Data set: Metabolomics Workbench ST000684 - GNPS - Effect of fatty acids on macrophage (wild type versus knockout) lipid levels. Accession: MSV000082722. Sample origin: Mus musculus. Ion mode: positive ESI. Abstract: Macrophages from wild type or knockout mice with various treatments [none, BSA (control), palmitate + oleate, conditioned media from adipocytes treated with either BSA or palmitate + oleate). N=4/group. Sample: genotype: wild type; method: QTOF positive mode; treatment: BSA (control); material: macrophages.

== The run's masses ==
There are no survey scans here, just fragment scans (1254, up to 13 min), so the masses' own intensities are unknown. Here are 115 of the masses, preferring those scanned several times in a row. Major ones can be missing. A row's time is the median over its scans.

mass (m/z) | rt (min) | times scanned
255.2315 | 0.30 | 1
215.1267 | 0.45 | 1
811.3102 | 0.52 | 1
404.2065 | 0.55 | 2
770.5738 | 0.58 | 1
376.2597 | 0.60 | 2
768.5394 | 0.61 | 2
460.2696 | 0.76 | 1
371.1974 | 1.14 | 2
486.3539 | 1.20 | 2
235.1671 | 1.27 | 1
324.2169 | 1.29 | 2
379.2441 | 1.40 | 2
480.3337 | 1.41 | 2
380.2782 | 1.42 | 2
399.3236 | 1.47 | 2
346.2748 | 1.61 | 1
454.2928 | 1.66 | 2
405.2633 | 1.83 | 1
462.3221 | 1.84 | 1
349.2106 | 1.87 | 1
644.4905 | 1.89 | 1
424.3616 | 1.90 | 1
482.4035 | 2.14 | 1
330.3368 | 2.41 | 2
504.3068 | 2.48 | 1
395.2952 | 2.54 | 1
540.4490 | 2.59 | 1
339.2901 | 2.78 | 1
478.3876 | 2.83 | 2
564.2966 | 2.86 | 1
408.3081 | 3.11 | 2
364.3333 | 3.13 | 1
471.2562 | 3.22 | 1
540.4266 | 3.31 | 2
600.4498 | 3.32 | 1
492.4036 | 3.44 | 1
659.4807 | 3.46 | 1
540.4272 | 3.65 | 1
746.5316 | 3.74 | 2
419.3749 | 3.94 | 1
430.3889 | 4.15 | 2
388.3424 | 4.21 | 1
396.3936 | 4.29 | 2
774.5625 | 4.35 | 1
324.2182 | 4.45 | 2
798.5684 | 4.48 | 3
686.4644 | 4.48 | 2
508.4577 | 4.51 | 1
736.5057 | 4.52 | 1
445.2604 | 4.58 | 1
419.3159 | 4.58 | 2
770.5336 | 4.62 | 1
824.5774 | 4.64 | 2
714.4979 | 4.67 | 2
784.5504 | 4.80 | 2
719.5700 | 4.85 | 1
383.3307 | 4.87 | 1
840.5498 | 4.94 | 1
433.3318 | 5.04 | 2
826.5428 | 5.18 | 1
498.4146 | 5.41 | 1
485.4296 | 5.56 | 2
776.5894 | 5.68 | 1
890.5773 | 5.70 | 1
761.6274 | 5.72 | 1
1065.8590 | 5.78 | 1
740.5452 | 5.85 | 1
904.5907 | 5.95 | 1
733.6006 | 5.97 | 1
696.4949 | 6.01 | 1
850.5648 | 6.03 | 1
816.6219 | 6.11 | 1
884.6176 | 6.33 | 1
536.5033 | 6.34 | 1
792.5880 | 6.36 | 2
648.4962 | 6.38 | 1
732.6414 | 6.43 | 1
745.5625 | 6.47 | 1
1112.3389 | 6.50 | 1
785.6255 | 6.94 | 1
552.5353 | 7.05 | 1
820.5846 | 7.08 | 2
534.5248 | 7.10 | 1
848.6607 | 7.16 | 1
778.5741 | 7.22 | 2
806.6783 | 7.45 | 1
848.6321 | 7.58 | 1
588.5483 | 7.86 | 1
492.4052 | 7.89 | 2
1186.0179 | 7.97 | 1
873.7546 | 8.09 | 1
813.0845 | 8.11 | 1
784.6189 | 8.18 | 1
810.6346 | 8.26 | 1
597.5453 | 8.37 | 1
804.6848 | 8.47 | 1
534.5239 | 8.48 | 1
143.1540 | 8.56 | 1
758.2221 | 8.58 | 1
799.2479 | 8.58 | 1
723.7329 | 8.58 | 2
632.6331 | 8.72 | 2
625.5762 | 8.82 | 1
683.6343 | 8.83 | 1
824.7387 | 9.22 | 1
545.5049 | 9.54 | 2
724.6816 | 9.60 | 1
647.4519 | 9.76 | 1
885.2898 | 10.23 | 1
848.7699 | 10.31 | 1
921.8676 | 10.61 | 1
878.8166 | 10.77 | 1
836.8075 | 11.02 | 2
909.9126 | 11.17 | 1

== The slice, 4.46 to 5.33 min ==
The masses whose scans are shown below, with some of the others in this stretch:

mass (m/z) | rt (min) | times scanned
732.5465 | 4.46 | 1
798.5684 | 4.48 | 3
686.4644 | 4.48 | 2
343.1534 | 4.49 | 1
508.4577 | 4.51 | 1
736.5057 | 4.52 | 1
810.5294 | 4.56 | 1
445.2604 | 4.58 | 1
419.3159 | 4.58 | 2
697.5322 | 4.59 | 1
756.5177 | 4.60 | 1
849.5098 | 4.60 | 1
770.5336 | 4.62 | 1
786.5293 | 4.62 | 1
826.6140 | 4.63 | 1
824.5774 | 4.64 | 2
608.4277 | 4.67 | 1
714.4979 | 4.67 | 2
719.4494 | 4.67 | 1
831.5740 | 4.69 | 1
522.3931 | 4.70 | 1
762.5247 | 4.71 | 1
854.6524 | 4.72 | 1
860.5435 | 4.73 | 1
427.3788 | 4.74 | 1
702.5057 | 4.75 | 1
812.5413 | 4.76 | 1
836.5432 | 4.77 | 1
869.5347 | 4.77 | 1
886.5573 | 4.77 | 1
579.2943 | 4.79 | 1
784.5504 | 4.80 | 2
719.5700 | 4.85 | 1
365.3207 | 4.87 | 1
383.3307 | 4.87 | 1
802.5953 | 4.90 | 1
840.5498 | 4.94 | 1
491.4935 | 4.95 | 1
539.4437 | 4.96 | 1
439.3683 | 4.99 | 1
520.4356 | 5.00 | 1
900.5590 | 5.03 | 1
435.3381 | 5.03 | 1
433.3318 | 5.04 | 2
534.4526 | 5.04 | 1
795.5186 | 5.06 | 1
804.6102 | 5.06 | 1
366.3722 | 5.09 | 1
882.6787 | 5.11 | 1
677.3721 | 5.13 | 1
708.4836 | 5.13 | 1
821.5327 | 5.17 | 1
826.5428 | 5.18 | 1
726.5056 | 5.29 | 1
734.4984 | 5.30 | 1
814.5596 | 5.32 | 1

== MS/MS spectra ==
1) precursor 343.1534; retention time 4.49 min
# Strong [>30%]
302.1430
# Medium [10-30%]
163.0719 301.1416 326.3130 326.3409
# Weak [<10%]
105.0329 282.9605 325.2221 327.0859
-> Ion formula probably C20H23O5+. Some main peaks are unassigned, so the spectrum may be mixed.

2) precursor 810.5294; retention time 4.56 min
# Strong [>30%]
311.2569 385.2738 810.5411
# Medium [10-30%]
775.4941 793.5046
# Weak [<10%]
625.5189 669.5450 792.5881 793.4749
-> Likely formula C44H73O10P ([M+NH4]+, ion C44H77NO10P+). Confidence 0.97. Class: Glycerophospholipids.
Peak assignments:
- 793.5046 C44H74O10P+ (loss of NH3)
- 775.4941 C44H72O9P+ (loss of H2O + NH3)
- 669.5450 C43H73O5+ (loss of CH4NO5P)
- 311.2569 C19H35O3+

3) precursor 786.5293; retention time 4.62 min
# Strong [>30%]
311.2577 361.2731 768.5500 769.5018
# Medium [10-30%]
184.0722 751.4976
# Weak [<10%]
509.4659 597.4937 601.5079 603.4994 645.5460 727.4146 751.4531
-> Ion formula C42H77NO10P+; adduct and structure open. Confidence 0.98. Class: Glycerophospholipids.
Peak assignments:
- 769.5018 C42H74O10P+ (loss of NH3)
- 645.5460 C41H73O5+ (loss of CH4NO5P)
- 603.4994 C38H67O5+ (loss of C4H10NO5P)
- 361.2731 C23H37O3+
- 311.2577 C19H35O3+
- 184.0722 C5H15NO4P+

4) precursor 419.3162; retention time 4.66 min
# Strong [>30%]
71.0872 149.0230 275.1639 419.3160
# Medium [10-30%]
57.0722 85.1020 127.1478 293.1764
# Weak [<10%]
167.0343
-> Ion formula C26H43O4+; adduct and structure open. Confidence 0.99. Class: Benzene and substituted derivatives.
Peak assignments:
- 419.3160 C26H43O4+ (precursor)
- 293.1764 C17H25O4+ (loss of C9H18)
- 275.1639 C17H23O3+ (loss of C9H20O)
- 167.0343 C8H7O4+
- 149.0230 C8H5O3+
- 127.1478 C9H19+
- 85.1020 C6H13+

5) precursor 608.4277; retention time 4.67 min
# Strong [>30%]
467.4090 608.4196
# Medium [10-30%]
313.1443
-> PE 26:0, C31H62NO8P, [M+H]+; phosphatidylethanolamine by its class-specific fragments. Only the total of carbons and double bonds is known.
Peak assignments:
- 467.4090 C29H55O4+ (loss of C2H8NO4P)

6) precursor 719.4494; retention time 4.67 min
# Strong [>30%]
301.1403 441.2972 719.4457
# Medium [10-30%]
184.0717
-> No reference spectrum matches. Candidate ion formulas, none certain: C37H68O11P+ 0.10.

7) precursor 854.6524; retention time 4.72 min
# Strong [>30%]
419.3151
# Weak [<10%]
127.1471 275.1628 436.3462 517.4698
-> [2M+NH4]+ of C26H42O4; a weak lead is Diisononyl phthalate, CC(C)CCCCCCOC(=O)c1ccccc1C(=O)OCCCCCCC(C)C or something close to it. Confidence 0.68. Class: Benzene and substituted derivatives. This ion alone may not settle the call.
Peak assignments:
- 419.3151 C26H43O4+
- 275.1628 C17H23O3+
- 127.1471 C9H19+

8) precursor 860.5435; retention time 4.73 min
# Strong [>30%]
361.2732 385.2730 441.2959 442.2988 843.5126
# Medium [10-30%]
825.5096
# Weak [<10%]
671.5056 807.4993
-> Ion formula probably C48H79NO10P+.
Peak assignments:
- 843.5126 C48H76O10P+ (loss of NH3)
- 825.5096 C48H74O9P+ (loss of H2O + NH3)
- 807.4993 C48H72O8P+ (loss of 2 H2O + NH3)
- 441.2959 C21H46O7P+
- 361.2732 C23H37O3+

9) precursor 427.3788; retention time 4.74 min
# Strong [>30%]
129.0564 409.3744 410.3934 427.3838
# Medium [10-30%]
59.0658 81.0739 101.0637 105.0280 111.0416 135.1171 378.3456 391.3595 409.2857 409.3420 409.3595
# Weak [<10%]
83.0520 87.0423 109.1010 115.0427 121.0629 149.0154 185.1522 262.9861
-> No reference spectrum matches. No confident formula. Mass differences fit 2 H2O to 391.3595. By mass alone: 135.1171 C10H15+, 109.1010 C8H13+.

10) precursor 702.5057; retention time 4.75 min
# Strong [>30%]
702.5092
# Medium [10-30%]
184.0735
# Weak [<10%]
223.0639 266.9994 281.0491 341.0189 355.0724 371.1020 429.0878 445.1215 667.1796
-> [M+H]+ of PC 30:2, C38H72NO8P (rule-based lipid annotation). Only the total of carbons and double bonds is known.
Peak assignments:
- 702.5092 C38H73NO8P+ (precursor)
- 184.0735 C5H15NO4P+

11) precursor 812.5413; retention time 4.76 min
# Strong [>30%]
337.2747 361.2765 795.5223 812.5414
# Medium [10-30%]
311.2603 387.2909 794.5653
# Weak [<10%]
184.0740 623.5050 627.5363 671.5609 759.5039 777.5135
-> Ion formula C44H79NO10P+; adduct and structure open. Confidence 0.94. Class: Glycerophospholipids.
Peak assignments:
- 812.5414 C44H79NO10P+ (precursor)
- 795.5223 C44H76O10P+ (loss of NH3)
- 671.5609 C43H75O5+ (loss of CH4NO5P)
- 627.5363 C41H71O4+ (loss of C3H8NO6P)
- 387.2909 C25H39O3+
- 361.2765 C26H35N+•
- 337.2747 C21H37O3+
- 311.2603 C22H33N+•
- 184.0740 C5H15NO4P+

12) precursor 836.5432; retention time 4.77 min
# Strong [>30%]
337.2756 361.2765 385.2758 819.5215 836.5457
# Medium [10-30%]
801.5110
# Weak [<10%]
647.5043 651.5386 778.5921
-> Ion formula C46H79NO10P+; adduct and structure open. Confidence 0.99. Class: Glycerophospholipids.
Peak assignments:
- 836.5457 C46H79NO10P+ (precursor)
- 819.5215 C46H76O10P+ (loss of NH3)
- 801.5110 C46H74O9P+ (loss of H2O + NH3)
- 361.2765 C26H35N+•

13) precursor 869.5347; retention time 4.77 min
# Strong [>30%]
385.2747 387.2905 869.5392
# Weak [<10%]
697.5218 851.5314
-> Ion formula probably C50H78O10P+.
Peak assignments:
- 869.5392 C50H78O10P+ (precursor)
- 387.2905 C25H39O3+
- 385.2747 C25H37O3+

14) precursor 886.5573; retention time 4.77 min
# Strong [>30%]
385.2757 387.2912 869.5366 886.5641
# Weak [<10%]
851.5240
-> Ion formula C50H81NO10P+; adduct and structure open. Confidence 0.99. Class: Glycerophospholipids.
Peak assignments:
- 886.5641 C50H81NO10P+ (precursor)
- 869.5366 C50H78O10P+ (loss of NH3)
- 851.5240 C50H76O9P+ (loss of H2O + NH3)

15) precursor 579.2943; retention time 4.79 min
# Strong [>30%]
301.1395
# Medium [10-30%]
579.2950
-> Ion formula probably C32H44NaO8+. Confidence 0.72.
Peak assignments:
- 579.2950 C32H44NaO8+ (precursor)
- 301.1395 C16H22NaO4+

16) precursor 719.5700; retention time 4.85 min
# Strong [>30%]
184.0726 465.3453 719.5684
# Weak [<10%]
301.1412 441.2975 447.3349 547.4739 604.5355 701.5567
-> Likely formula C39H79N2O7P ([M+H]+, ion C39H80N2O7P+). Confidence 0.90.
Peak assignments:
- 719.5684 C39H80N2O7P+ (precursor)
- 701.5567 C39H78N2O6P+ (loss of H2O)
- 465.3453 C23H50N2O5P+
- 447.3349 C23H48N2O4P+
- 441.2975 C21H46O7P+
- 184.0726 C5H15NO4P+

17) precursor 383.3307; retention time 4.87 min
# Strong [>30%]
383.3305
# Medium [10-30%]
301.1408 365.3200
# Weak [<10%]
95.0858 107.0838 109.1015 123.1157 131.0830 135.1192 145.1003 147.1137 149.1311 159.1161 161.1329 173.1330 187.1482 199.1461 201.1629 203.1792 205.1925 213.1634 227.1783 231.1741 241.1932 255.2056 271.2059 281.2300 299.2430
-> Ion formula C27H43O+; adduct and structure open. Confidence 0.99. Class: Steroids and steroid derivatives.
Peak assignments:
- 383.3305 C27H43O+ (precursor)
- 365.3200 C27H41+ (loss of H2O)
- 271.2059 C19H27O+ (loss of C8H16)
- 241.1932 C18H25+ (loss of C9H18O)
- 231.1741 C16H23O+ (loss of C11H20)
- 227.1783 C17H23+ (loss of C10H20O)
- 213.1634 C16H21+ (loss of C11H22O)
- 203.1792 C15H23+ (loss of C12H20O)
- 201.1629 C15H21+ (loss of C12H22O)
- 187.1482 C14H19+ (loss of C13H24O)
- 173.1330 C13H17+
- 161.1329 C12H17+
- 159.1161 C12H15+
- 149.1311 C11H17+
- 145.1003 C11H13+
- 123.1157 C9H15+
- 109.1015 C8H13+
- 95.0858 C7H11+
Possible structures (probability):
- 24% CC(C)=CCCC(C)C1CCC2C3=CCC4CC(=O)CCC4(C)C3CCC21C as [M+H]+
- 5% C=C(C)CCCC(C)C1CCC2C3C(O)CC4CC(=O)CCC4(C)C3CCC12C as [M+H-H2O]+
- 71% something else

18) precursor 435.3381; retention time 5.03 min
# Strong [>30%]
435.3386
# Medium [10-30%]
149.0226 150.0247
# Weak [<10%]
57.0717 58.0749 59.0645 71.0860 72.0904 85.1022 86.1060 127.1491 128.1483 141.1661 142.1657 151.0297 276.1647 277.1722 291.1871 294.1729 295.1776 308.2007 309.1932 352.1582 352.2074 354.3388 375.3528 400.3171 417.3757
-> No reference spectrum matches. No confident formula. By mass alone: 127.1491 C9H19+, 85.1022 C6H13+, 71.0860 C5H11+.

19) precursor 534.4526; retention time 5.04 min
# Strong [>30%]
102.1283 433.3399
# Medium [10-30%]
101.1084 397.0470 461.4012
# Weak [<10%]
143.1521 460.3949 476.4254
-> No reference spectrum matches. No confident formula. By mass alone: 102.1283 C6H16N+, 101.1084 C5H13N2+.

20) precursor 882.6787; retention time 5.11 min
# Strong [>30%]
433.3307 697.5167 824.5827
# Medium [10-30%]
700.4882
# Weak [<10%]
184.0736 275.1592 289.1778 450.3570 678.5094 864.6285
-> [2M+NH4]+ of C27H44O4; a weak lead is CCCCCCCCCCOC(=O)c1ccccc1C(=O)OCCC(C)CC(C)(C)C or something close to it. Confidence 0.52. Class: Benzene and substituted derivatives. This ion alone may not settle the call.
Peak assignments:
- 700.4882 C42H68O8+•
- 678.5094 C43H68NO5+
- 450.3570 C27H48NO4+
- 433.3307 C27H45O4+
- 289.1778 C18H25O3+

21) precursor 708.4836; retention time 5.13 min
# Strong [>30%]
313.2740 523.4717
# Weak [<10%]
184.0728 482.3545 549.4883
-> Level 3: PS 30:0 | C36H70NO10P | [M+H]+.
Peak assignments:
- 549.4883 C35H65O4+ (loss of CH6NO6P)
- 523.4717 C33H63O4+ (loss of C3H8NO6P)
- 313.2740 C19H37O3+

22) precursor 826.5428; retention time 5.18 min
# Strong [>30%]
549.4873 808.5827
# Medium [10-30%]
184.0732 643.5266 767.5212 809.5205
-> Ion formula C41H81NO13P+; adduct and structure open. Confidence 1.00. Class: Glycerophospholipids.
Peak assignments:
- 809.5205 C41H78O13P+ (loss of NH3)
- 549.4873 C35H65O4+
- 184.0732 C5H15NO4P+

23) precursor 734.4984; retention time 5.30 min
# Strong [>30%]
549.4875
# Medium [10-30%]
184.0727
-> Lipid: PS 32:1 (C38H72NO10P, [M+H]+).
Peak assignments:
- 549.4875 C35H65O4+ (loss of C3H8NO6P)

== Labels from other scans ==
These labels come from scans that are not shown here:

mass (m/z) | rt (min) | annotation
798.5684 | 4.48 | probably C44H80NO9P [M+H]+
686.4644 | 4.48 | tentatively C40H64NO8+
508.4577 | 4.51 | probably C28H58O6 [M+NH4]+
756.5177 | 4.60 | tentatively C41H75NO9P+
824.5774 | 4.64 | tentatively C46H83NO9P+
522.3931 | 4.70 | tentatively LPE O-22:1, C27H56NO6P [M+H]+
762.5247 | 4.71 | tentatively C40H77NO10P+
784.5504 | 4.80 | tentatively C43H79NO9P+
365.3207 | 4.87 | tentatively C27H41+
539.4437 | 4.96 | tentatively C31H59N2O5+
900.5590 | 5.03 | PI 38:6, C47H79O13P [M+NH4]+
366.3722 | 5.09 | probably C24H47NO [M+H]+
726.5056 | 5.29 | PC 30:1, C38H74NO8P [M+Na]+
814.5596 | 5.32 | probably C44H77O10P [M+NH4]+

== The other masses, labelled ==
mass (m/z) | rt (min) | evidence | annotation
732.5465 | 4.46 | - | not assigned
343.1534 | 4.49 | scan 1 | tentatively C20H23O5+ (the spectrum may be mixed)
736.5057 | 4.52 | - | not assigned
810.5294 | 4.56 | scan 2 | probably C44H73O10P [M+NH4]+
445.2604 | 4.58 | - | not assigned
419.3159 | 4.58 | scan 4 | C26H43O4+
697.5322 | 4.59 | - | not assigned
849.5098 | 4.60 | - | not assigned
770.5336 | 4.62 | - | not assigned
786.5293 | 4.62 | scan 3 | C42H77NO10P+
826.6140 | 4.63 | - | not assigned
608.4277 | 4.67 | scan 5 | PE 26:0, C31H62NO8P [M+H]+
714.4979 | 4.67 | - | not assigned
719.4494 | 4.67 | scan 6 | not assigned
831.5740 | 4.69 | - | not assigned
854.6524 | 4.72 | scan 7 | tentatively Diisononyl phthalate or an isomer, C26H42O4 [2M+NH4]+, usually a lab contaminant
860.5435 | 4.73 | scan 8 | tentatively C48H79NO10P+
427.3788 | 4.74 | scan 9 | not assigned
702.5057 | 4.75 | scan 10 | PC 30:2, C38H72NO8P [M+H]+
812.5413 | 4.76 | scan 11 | C44H79NO10P+
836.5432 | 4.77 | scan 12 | C46H79NO10P+
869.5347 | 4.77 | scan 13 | tentatively C50H78O10P+
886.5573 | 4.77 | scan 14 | C50H81NO10P+
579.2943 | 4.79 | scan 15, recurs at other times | tentatively C32H44NaO8+ (perhaps background, or a peak's tail)
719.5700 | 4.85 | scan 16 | probably C39H79N2O7P [M+H]+
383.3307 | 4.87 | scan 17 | C27H43O+
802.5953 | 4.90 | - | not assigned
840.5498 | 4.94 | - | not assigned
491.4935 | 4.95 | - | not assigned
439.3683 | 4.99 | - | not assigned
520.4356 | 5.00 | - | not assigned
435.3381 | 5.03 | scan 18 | not assigned
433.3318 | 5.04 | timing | probably [M+H]+ of the molecule that gives 882.6787 (C27H44O4), usually a lab contaminant
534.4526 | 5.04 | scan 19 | not assigned
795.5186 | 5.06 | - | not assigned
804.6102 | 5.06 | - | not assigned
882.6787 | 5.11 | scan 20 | tentatively CCCCCCCCCCOC(=O)c1ccccc1C(=O)OCCC(C)CC(C)(C)C or an isomer, C27H44O4 [2M+NH4]+, usually a lab contaminant
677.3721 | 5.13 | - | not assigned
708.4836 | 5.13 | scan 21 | PS 30:0, C36H70NO10P [M+H]+
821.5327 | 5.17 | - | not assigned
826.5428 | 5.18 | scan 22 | C41H81NO13P+
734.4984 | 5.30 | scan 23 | PS 32:1, C38H72NO10P [M+H]+

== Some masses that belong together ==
- At 5.11 min, 2 masses probably come from one molecule, tentatively CCCCCCCCCCOC(=O)c1ccccc1C(=O)OCCC(C)CC(C)(C)C or an isomer (C27H44O4), usually a lab contaminant: 882.6787 [2M+NH4]+ and 433.3318 [M+H]+.